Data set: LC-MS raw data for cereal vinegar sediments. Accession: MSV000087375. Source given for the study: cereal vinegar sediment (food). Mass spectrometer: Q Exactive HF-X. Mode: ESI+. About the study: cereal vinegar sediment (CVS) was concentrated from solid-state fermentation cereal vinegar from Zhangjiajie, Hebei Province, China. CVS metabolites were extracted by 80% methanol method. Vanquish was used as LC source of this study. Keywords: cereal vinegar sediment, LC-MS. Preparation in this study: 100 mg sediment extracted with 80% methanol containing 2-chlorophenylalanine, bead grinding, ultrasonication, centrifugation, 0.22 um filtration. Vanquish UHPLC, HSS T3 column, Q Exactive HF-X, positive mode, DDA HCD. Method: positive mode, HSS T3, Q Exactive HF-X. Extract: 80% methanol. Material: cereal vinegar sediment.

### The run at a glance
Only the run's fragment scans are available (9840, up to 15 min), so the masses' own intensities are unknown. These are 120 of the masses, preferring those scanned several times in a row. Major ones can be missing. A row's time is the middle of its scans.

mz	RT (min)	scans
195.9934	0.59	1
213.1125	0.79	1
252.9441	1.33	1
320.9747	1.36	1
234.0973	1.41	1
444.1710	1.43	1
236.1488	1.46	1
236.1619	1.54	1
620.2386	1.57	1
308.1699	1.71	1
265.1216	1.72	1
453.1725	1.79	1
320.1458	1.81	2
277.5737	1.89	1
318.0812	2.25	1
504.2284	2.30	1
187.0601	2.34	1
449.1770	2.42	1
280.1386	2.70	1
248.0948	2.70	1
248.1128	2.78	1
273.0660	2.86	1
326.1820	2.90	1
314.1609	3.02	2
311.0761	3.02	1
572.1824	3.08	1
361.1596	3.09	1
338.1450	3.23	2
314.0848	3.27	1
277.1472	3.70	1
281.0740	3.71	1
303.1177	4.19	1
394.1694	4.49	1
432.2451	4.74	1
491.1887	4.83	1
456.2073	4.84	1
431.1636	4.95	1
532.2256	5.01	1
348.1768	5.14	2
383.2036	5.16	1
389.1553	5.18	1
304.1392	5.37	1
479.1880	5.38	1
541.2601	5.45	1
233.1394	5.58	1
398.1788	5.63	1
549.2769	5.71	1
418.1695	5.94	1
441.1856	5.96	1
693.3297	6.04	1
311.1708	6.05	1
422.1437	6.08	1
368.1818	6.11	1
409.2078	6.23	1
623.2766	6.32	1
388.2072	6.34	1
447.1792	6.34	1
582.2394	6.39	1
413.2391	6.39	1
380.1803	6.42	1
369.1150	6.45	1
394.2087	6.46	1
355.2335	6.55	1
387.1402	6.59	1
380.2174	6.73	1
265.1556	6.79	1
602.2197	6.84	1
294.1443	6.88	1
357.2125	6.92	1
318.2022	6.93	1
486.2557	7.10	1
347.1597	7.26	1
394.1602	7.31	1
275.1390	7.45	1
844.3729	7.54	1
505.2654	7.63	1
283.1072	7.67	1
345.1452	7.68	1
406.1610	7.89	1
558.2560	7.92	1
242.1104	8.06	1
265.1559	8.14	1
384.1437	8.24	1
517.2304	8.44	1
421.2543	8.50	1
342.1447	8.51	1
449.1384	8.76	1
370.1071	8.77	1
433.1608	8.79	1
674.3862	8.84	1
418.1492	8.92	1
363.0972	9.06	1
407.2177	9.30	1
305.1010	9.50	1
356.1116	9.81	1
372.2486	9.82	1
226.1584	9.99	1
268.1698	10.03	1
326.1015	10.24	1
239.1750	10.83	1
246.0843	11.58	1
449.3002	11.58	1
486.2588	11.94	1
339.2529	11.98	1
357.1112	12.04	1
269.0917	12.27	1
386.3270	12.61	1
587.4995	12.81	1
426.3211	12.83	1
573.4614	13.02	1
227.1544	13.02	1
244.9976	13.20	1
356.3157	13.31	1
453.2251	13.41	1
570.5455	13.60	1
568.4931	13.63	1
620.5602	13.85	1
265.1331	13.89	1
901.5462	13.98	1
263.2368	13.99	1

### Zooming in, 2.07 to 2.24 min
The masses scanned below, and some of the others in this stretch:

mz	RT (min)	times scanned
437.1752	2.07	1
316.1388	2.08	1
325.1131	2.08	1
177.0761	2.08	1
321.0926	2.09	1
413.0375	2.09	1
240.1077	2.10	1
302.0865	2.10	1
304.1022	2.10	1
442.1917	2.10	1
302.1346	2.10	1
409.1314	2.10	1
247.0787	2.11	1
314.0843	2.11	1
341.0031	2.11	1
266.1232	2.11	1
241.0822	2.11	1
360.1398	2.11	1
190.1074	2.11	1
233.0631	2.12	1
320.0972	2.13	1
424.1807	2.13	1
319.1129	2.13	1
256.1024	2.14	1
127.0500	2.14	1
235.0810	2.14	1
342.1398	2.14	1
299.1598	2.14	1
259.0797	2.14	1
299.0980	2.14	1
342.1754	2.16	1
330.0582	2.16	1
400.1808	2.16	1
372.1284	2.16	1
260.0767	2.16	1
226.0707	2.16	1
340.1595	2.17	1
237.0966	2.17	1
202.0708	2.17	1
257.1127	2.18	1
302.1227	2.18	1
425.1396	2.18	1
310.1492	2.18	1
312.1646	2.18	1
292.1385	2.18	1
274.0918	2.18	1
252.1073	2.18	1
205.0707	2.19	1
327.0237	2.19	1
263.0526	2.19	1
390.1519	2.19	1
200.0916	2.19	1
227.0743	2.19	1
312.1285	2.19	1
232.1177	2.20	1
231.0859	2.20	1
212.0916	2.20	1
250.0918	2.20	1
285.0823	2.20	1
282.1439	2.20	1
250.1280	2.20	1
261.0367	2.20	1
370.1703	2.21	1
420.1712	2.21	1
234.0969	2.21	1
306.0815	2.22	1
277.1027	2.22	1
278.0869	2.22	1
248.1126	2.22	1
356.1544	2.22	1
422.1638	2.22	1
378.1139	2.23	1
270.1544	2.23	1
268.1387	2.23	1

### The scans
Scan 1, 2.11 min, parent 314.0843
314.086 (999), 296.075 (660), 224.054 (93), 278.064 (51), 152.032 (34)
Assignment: [M+Na]+ of C11H17NO8; a weak lead is N-Fructosyl pyroglutamate, O=C(O)C1CCC(=O)N1CC1(O)OC(CO)C(O)C1O or something close to it. (p = 0.55).
Peaks: 152.032 C5H7NNaO3+; 224.054 C8H11NNaO5+; 296.075 C11H15NNaO7+; 314.086 C11H17NNaO8+ (precursor)
Candidates for C11H17NO8 [M+Na]+, with the chance of each: N-Fructosyl pyroglutamate, O=C(O)C1CCC(=O)N1CC1(O)OC(CO)C(O)C1O, p=18%; O=C(O)C1CCC(=O)N1CC1(O)OCC(O)C(O)C1O, p=9%; other, p=73%

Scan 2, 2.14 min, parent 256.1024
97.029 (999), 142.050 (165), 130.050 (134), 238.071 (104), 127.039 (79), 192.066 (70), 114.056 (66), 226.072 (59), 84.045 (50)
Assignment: Formula candidates: C8H18NO8+ 0.87. Assuming C8H18NO8+: fragment formulas: 127.039 C6H7O3+, 97.029 C5H5O2+. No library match.

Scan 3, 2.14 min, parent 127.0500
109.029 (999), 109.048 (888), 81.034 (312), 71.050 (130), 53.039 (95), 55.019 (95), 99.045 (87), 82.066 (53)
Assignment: Ion formula probably C5H7N2O2+.

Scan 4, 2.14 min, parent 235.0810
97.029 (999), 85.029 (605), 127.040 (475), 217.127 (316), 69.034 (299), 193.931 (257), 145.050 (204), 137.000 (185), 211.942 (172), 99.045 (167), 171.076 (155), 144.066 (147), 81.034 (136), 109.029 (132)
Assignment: Ion formula probably C9H15O7+. (p = 0.89).
Peaks: 69.034 C4H5O+; 81.034 C5H5O+; 85.029 C4H5O2+; 97.029 C5H5O2+; 99.045 C5H7O2+; 109.029 C6H5O2+; 127.040 C6H7O3+; 145.050 C6H9O4+

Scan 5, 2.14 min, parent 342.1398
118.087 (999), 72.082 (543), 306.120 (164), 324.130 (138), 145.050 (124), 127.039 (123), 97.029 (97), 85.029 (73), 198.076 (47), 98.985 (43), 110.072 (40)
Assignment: The ion is C12H24NO10+. (p = 0.96). Class: Carboxylic acids and derivatives.
Peaks: 72.082 C4H10N+; 85.029 C4H5O2+; 97.029 C5H5O2+; 118.087 C5H12NO2+; 127.039 C6H7O3+; 145.050 C6H9O4+; 198.076 C9H12NO4+; 306.120 C12H20NO8+; 324.130 C12H22NO9+

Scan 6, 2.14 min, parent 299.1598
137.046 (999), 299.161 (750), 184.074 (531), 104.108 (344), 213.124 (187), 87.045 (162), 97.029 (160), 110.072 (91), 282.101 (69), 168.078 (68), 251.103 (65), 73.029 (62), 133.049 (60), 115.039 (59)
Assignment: By mass alone: 137.046 C5H5N4O+, 115.039 C5H7O3+, 110.072 C5H8N3+, 104.108 C5H14NO+, 97.029 C5H5O2+, 87.045 C4H7O2+, 73.029 C3H5O2+. No confident formula. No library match.

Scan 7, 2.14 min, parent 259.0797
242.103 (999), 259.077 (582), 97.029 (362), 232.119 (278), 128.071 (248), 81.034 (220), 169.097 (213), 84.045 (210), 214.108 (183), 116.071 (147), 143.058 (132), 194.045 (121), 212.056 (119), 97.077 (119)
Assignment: By mass alone: 128.071 C6H10NO2+, 116.071 C5H10NO2+, 97.077 C5H9N2+, 97.029 C5H5O2+, 84.045 C4H6NO+, 81.034 C5H5O+. No confident formula. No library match.

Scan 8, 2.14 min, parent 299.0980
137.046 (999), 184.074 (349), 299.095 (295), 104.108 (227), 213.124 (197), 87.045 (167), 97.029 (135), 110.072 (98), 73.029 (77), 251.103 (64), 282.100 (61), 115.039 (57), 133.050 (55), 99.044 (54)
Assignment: Losses from the precursor: C6H10O5 to 137.046. By mass alone: 137.046 C5H5N4O+, 115.039 C5H7O3+, 110.072 C5H8N3+, 99.044 C5H7O2+, 97.029 C5H5O2+, 87.045 C4H7O2+, 73.029 C3H5O2+. Formula candidates: C11H15N4O6+ 0.09. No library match.

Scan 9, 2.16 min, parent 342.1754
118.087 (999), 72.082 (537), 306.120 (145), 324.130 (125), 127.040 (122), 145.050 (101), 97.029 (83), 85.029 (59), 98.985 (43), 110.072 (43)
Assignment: Ion formula probably C13H28NO9+. The call may need more than this one scan. (p = 0.57).
Peaks: 85.029 C4H5O2+; 97.029 C5H5O2+; 127.040 C6H7O3+; 145.050 C6H9O4+

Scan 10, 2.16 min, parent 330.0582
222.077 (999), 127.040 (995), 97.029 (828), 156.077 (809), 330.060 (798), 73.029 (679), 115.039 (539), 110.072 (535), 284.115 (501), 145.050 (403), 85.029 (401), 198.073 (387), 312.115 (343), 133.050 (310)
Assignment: Elutes with scan 1, and the two masses fit one molecule, C11H17NO8, as [M+Na]+ there and [M+K]+ here. From this scan alone: By mass alone: 156.077 C6H10N3O2+, 145.050 C6H9O4+, 133.050 C5H9O4+, 127.040 C6H7O3+, 115.039 C5H7O3+, 110.072 C5H8N3+, 97.029 C5H5O2+, 85.029 C4H5O2+, 73.029 C3H5O2+. No confident formula. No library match.

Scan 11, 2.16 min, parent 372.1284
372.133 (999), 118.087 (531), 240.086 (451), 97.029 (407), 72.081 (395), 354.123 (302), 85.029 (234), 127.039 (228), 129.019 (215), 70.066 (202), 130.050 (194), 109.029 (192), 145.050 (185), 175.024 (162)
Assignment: Formula candidates: C16H22NO9+ 0.83. Assuming C16H22NO9+: peaks explained: 175.024 C6H7O6+, 145.050 C6H9O4+, 129.019 C5H5O4+, 127.039 C6H7O3+, 109.029 C6H5O2+, 97.029 C5H5O2+, 85.029 C4H5O2+. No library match.

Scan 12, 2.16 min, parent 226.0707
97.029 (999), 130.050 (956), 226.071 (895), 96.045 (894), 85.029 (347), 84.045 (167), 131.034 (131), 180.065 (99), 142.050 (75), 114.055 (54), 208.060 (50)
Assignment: The ion is C10H12NO5+. (p = 1.00).
Peaks: 84.045 C4H6NO+; 85.029 C4H5O2+; 96.045 C5H6NO+; 97.029 C5H5O2+; 114.055 C5H8NO2+; 130.050 C5H8NO3+; 131.034 C5H7O4+; 142.050 C6H8NO3+; 226.071 C10H12NO5+ (precursor)

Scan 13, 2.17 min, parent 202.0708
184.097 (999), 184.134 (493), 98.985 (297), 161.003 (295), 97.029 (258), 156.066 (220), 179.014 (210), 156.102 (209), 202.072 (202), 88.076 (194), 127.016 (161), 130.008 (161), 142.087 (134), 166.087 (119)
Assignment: Ion formula probably C8H12NO5+. The call may need more than this one scan.

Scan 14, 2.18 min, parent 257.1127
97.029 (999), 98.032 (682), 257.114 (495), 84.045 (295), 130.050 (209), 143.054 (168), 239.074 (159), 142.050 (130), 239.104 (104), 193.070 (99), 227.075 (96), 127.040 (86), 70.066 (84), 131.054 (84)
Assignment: The ion is C11H17N2O5+. (p = 0.98).
Peaks: 70.066 C4H8N+; 84.045 C4H6NO+; 97.029 C5H5O2+; 127.040 C6H7O3+; 130.050 C5H8NO3+; 142.050 C6H8NO3+; 239.104 C11H15N2O4+; 257.114 C11H17N2O5+ (precursor)

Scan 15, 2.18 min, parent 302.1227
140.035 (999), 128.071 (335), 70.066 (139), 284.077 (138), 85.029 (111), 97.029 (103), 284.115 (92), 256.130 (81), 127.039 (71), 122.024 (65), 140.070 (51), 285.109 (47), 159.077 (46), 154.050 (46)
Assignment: C13H20NO7+ fits the precursor's mass; [M+H]+ of C13H19NO7. Structure not assigned.
Peaks: 70.066 C4H8N+; 85.029 C4H5O2+; 97.029 C5H5O2+; 122.024 C6H4NO2+; 127.039 C6H7O3+; 128.071 C6H10NO2+; 140.035 C6H6NO3+; 140.070 C7H10NO2+; 154.050 C7H8NO3+; 284.115 C13H18NO6+

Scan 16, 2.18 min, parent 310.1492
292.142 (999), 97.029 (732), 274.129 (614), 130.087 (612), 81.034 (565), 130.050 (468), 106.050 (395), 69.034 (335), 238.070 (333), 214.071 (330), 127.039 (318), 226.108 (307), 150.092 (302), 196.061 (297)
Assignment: Likely formula C12H23NO8 ([M+H]+, ion C12H24NO8+). (p = 0.95). Class: Carboxylic acids and derivatives.
Peaks: 69.034 C4H5O+; 81.034 C5H5O+; 97.029 C5H5O2+; 106.050 C3H8NO3+; 127.039 C6H7O3+; 130.050 C5H8NO3+; 130.087 C6H12NO2+; 150.092 C9H12NO+; 196.061 C9H10NO4+; 214.071 C9H12NO5+; 226.108 C11H16NO4+; 274.129 C12H20NO6+

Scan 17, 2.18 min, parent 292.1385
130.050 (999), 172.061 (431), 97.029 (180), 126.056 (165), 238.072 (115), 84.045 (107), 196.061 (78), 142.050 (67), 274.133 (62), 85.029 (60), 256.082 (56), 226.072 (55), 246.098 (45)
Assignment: The ion is C12H22NO7+. (p = 0.97).
Peaks: 84.045 C4H6NO+; 85.029 C4H5O2+; 97.029 C5H5O2+; 126.056 C6H8NO2+; 130.050 C5H8NO3+; 142.050 C6H8NO3+; 172.061 C7H10NO4+; 196.061 C9H10NO4+; 226.072 C10H12NO5+; 246.098 C10H16NO6+

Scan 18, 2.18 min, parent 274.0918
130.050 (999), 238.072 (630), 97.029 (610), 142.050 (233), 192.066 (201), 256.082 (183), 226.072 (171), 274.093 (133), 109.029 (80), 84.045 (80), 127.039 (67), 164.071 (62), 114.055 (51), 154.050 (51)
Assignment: The ion is C11H16NO7+. (p = 0.99). Class: Carboxylic acids and derivatives.
Peaks: 84.045 C4H6NO+; 97.029 C5H5O2+; 109.029 C6H5O2+; 114.055 C5H8NO2+; 127.039 C6H7O3+; 130.050 C5H8NO3+; 142.050 C6H8NO3+; 154.050 C7H8NO3+; 164.071 C9H10NO2+; 192.066 C10H10NO3+; 226.072 C10H12NO5+; 238.072 C11H12NO5+; 256.082 C11H14NO6+; 274.093 C11H16NO7+ (precursor)

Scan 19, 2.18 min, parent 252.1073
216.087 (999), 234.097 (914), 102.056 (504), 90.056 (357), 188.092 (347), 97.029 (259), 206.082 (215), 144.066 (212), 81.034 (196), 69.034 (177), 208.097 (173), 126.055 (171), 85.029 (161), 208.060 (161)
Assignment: Ion formula probably C9H18NO7+. (p = 0.80).
Peaks: 69.034 C4H5O+; 81.034 C5H5O+; 85.029 C4H5O2+; 90.056 C3H8NO2+; 97.029 C5H5O2+; 102.056 C4H8NO2+; 126.055 C6H8NO2+; 144.066 C6H10NO3+; 188.092 C8H14NO4+; 216.087 C9H14NO5+
Candidates for C9H17NO7 [M+H]+, with the chance of each: CC(OC(C(N)C=O)C(O)C(O)CO)C(=O)O, p=15%; Muramic acid, CC(OC1C(N)C(O)OC(CO)C1O)C(=O)O, p=4%; other, p=81%

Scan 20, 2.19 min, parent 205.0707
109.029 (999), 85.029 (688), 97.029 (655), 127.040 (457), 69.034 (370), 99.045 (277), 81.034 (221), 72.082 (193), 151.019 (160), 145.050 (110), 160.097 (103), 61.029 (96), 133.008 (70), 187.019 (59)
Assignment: The ion is C8H13O6+. (p = 1.00).
Peaks: 61.029 C2H5O2+; 69.034 C4H5O+; 81.034 C5H5O+; 85.029 C4H5O2+; 97.029 C5H5O2+; 99.045 C5H7O2+; 109.029 C6H5O2+; 127.040 C6H7O3+; 145.050 C6H9O4+

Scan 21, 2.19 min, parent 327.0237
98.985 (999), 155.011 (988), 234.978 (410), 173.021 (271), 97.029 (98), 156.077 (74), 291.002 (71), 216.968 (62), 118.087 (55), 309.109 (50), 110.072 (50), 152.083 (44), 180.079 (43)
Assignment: Likely formula C6H16O11P2 ([M+H]+, ion C6H17O11P2+). (p = 0.85). Class: Glycerophospholipids.
Peaks: 97.029 C5H5O2+; 98.985 H4O4P+; 155.011 C3H8O5P+; 173.021 C3H10O6P+; 216.968 C3H7O7P2+; 234.978 C3H9O8P2+
Candidates for C6H16O11P2 [M+H]+, with the chance of each: O=P(O)(O)OCC(O)COP(=O)(O)OCC(O)CO, p=32%; O=P(O)(O)OCC(CO)OP(=O)(O)OCC(O)CO, p=26%; O=P(O)(O)OCC(O)COC(CO)COP(=O)(O)O, p=6%; other, p=36%

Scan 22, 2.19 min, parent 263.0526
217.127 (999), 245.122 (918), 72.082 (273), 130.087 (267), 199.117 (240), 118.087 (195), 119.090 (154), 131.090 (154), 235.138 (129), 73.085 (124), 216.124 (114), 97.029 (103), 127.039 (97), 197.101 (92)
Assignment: By mass alone: 130.087 C6H12NO2+, 127.039 C6H7O3+, 118.087 C5H12NO2+, 97.029 C5H5O2+. No confident formula. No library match.

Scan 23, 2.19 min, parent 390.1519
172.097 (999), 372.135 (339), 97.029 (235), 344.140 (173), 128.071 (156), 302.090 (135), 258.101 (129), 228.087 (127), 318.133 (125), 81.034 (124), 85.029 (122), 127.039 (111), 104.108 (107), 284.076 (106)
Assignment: By mass alone: 128.071 C6H10NO2+, 127.039 C6H7O3+, 104.108 C5H14NO+, 97.029 C5H5O2+, 85.029 C4H5O2+, 81.034 C5H5O+. No confident formula. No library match.

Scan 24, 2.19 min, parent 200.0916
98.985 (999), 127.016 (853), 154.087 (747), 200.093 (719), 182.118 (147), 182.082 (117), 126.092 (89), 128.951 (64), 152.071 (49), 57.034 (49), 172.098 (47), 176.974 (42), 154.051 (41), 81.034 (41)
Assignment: Likely formula C9H13NO4 ([M+H]+, ion C9H14NO4+).

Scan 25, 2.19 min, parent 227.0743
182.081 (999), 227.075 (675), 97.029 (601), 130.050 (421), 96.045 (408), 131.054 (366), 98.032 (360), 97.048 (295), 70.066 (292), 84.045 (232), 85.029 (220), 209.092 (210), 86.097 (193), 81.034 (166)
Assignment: The ion is C10H12NO5+. The selected precursor is its M+1 isotope peak. (p = 0.98)

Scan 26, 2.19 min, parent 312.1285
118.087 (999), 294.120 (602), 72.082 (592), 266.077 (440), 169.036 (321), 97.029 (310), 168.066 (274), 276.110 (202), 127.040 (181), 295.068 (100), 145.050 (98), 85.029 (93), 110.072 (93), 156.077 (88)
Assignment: Ion formula probably C11H22NO9+. This ion alone may not settle the call. (p = 0.62).
Peaks: 72.082 C4H10N+; 85.029 C4H5O2+; 97.029 C5H5O2+; 118.087 C5H12NO2+; 127.040 C6H7O3+; 145.050 C6H9O4+; 168.066 C8H10NO3+; 169.036 C4H9O7+; 276.110 C11H18NO7+; 294.120 C11H20NO8+

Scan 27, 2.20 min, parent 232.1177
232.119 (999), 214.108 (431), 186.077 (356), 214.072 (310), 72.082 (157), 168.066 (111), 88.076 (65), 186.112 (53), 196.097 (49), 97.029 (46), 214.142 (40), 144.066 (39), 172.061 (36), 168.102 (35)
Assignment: The ion is C10H18NO5+. (p = 0.99).
Peaks: 72.082 C4H10N+; 88.076 C4H10NO+; 97.029 C5H5O2+; 144.066 C6H10NO3+; 168.066 C8H10NO3+; 168.102 C9H14NO2+; 172.061 C7H10NO4+; 186.077 C8H12NO4+; 186.112 C9H16NO3+; 196.097 C10H14NO3+; 214.108 C10H16NO4+; 232.119 C10H18NO5+ (precursor)

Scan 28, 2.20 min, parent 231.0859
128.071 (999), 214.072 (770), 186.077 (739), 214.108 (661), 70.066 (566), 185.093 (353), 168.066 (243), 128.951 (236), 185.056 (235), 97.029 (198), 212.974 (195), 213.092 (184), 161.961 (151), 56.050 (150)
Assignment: By mass alone: 168.066 C8H10NO3+, 128.071 C6H10NO2+, 97.029 C5H5O2+, 70.066 C4H8N+. No confident formula. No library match.

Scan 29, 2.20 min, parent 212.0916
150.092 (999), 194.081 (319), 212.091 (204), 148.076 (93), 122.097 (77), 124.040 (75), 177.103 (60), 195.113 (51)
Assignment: The ion is C10H14NO4+. (p = 1.00).
Peaks: 122.097 C8H12N+; 124.040 C6H6NO2+; 148.076 C9H10NO+; 150.092 C9H12NO+; 194.081 C10H12NO3+; 212.091 C10H14NO4+ (precursor)

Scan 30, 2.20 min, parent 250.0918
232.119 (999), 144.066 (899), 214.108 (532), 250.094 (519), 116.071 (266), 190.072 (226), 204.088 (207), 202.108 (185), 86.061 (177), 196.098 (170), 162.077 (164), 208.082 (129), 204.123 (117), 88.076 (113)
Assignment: The ion is C9H16NO7+. (p = 0.91).
Peaks: 86.061 C4H8NO+; 88.076 C4H10NO+; 116.071 C5H10NO2+; 144.066 C6H10NO3+; 162.077 C6H12NO4+; 190.072 C7H12NO5+; 204.088 C8H14NO5+; 208.082 C7H14NO6+; 250.094 C9H16NO7+ (precursor)

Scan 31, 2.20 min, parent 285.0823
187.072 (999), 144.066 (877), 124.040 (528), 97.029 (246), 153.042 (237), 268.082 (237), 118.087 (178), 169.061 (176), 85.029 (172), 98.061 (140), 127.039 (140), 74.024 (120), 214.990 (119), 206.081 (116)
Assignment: Losses from the precursor: C5H8O4 to 153.042. By mass alone: 144.066 C6H10NO3+, 124.040 C6H6NO2+, 98.061 C5H8NO+, 85.029 C4H5O2+, 74.024 C2H4NO2+. Formula candidates: C10H13N4O6+ 0.10. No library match.

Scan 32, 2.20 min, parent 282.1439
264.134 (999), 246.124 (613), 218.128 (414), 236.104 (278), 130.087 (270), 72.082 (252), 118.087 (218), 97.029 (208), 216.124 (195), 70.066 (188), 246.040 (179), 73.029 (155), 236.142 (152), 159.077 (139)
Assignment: Losses from the precursor: H2O to 264.134, 2 H2O to 246.124, C2H6O to 236.104, CH2O2 + H2O to 218.128. By mass alone: 159.077 C6H11N2O3+, 130.087 C6H12NO2+, 118.087 C5H12NO2+, 97.029 C5H5O2+, 72.082 C4H10N+, 70.066 C4H8N+. No confident formula. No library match.

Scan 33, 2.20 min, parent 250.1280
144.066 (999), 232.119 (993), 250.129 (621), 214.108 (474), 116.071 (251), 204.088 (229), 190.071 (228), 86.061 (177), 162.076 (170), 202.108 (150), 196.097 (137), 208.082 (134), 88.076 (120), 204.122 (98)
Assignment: Likely formula C10H19NO6 ([M+H]+, ion C10H20NO6+). (p = 0.90).
Peaks: 86.061 C4H8NO+; 88.076 C4H10NO+; 116.071 C5H10NO2+; 144.066 C6H10NO3+; 162.076 C6H12NO4+; 190.071 C7H12NO5+; 196.097 C10H14NO3+; 202.108 C9H16NO4+; 204.088 C8H14NO5+; 208.082 C7H14NO6+; 214.108 C10H16NO4+; 232.119 C10H18NO5+; 250.129 C10H20NO6+ (precursor)

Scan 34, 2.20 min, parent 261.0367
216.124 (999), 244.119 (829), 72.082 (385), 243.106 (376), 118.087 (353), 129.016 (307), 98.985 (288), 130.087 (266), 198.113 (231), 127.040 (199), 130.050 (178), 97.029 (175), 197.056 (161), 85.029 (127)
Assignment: Ion formula probably C6H14O9P+. Much of the strong signal is not assigned to this ion.

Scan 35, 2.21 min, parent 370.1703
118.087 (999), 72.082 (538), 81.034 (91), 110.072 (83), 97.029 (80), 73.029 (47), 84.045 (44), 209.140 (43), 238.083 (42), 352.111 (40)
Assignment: Formula candidates: C14H28NO10+ 0.74. Assuming C14H28NO10+: assigned product ions: 209.140 C9H21O5+, 97.029 C5H5O2+, 81.034 C5H5O+, 73.029 C3H5O2+. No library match.

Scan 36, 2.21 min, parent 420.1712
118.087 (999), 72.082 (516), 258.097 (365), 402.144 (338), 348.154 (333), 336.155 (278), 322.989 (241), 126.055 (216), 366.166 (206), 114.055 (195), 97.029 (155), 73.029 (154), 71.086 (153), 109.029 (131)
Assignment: Ion formula probably C14H30NO13+. This ion alone may not settle the call. (p = 0.69).
Peaks: 71.086 C5H11+; 72.082 C4H10N+; 73.029 C3H5O2+; 97.029 C5H5O2+; 109.029 C6H5O2+; 114.055 C5H8NO2+; 118.087 C5H12NO2+; 126.055 C6H8NO2+

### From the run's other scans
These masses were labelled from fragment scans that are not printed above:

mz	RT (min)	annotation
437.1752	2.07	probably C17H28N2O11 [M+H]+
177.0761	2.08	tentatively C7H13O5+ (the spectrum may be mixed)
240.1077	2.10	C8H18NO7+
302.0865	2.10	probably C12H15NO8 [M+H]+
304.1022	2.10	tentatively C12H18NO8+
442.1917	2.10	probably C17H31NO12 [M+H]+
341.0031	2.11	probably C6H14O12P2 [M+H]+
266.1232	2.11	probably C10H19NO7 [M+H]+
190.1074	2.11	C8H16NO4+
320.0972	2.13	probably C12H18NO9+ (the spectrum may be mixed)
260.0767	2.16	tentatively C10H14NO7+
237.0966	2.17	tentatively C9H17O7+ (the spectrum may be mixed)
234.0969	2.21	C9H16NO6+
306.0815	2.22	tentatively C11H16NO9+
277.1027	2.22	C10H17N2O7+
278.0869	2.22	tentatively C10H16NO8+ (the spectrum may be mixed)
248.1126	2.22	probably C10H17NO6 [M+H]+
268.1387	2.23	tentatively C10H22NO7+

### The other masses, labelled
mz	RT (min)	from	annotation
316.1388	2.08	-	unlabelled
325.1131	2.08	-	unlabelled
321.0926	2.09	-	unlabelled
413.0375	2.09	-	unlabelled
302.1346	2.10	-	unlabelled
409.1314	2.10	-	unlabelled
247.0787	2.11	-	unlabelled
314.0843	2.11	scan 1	tentatively N-Fructosyl pyroglutamate or an isomer, C11H17NO8 [M+Na]+
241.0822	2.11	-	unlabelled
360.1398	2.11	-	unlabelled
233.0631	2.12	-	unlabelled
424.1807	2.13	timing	probably [M+H-H2O]+ of the molecule that gives 442.1917 (C17H31NO12)
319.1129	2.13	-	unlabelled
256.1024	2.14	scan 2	unlabelled
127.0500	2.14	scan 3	tentatively C5H7N2O2+
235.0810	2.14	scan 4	tentatively C9H15O7+
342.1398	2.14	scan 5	C12H24NO10+
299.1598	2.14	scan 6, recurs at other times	unlabelled (perhaps background, or a peak's tail)
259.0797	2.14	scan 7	unlabelled
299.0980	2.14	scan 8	unlabelled
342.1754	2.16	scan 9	tentatively C13H28NO9+
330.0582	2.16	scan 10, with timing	probably [M+K]+ of the molecule that gives 314.0843 (tentatively N-Fructosyl pyroglutamate or an isomer)
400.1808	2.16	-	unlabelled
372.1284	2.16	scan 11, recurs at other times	unlabelled (perhaps background, or a peak's tail)
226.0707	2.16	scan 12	C10H12NO5+
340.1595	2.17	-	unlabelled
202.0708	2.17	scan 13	tentatively C8H12NO5+
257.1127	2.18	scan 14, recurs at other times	C11H17N2O5+ (perhaps background, or a peak's tail)
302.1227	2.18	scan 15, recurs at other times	probably C13H19NO7 [M+H]+ (perhaps background, or a peak's tail)
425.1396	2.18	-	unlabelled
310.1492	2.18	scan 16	probably C12H23NO8 [M+H]+
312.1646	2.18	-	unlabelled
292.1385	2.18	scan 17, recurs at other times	C12H22NO7+ (perhaps background, or a peak's tail)
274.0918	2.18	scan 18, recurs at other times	C11H16NO7+ (perhaps background, or a peak's tail)
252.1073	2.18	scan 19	tentatively C9H18NO7+
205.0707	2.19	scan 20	C8H13O6+
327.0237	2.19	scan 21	probably C6H16O11P2 [M+H]+
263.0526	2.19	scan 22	unlabelled
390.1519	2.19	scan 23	unlabelled
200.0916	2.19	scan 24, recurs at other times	probably C9H13NO4 [M+H]+ (perhaps background, or a peak's tail)
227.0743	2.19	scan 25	perhaps an isotope peak of C10H12NO5+
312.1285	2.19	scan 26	tentatively C11H22NO9+
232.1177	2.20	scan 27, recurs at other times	C10H18NO5+ (perhaps background, or a peak's tail)
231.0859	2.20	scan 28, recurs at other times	unlabelled (perhaps background, or a peak's tail)
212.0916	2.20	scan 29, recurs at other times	C10H14NO4+ (perhaps background, or a peak's tail)
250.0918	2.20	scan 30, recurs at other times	C9H16NO7+ (perhaps background, or a peak's tail)
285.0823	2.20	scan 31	unlabelled
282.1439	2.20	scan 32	unlabelled
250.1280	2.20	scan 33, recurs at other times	probably C10H19NO6 [M+H]+ (perhaps background, or a peak's tail)
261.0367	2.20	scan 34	tentatively C6H14O9P+ (the spectrum may be mixed)
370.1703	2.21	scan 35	unlabelled
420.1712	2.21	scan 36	tentatively C14H30NO13+
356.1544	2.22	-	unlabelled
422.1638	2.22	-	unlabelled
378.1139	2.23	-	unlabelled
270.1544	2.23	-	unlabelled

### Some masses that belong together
- At 2.10 min, 2 masses probably come from one molecule, C17H31NO12: 442.1917 [M+H]+ and 424.1807 [M+H-H2O]+.
- At 2.11 min, 2 masses probably come from one molecule, tentatively N-Fructosyl pyroglutamate or an isomer (C11H17NO8): 314.0843 [M+Na]+ and 330.0582 [M+K]+.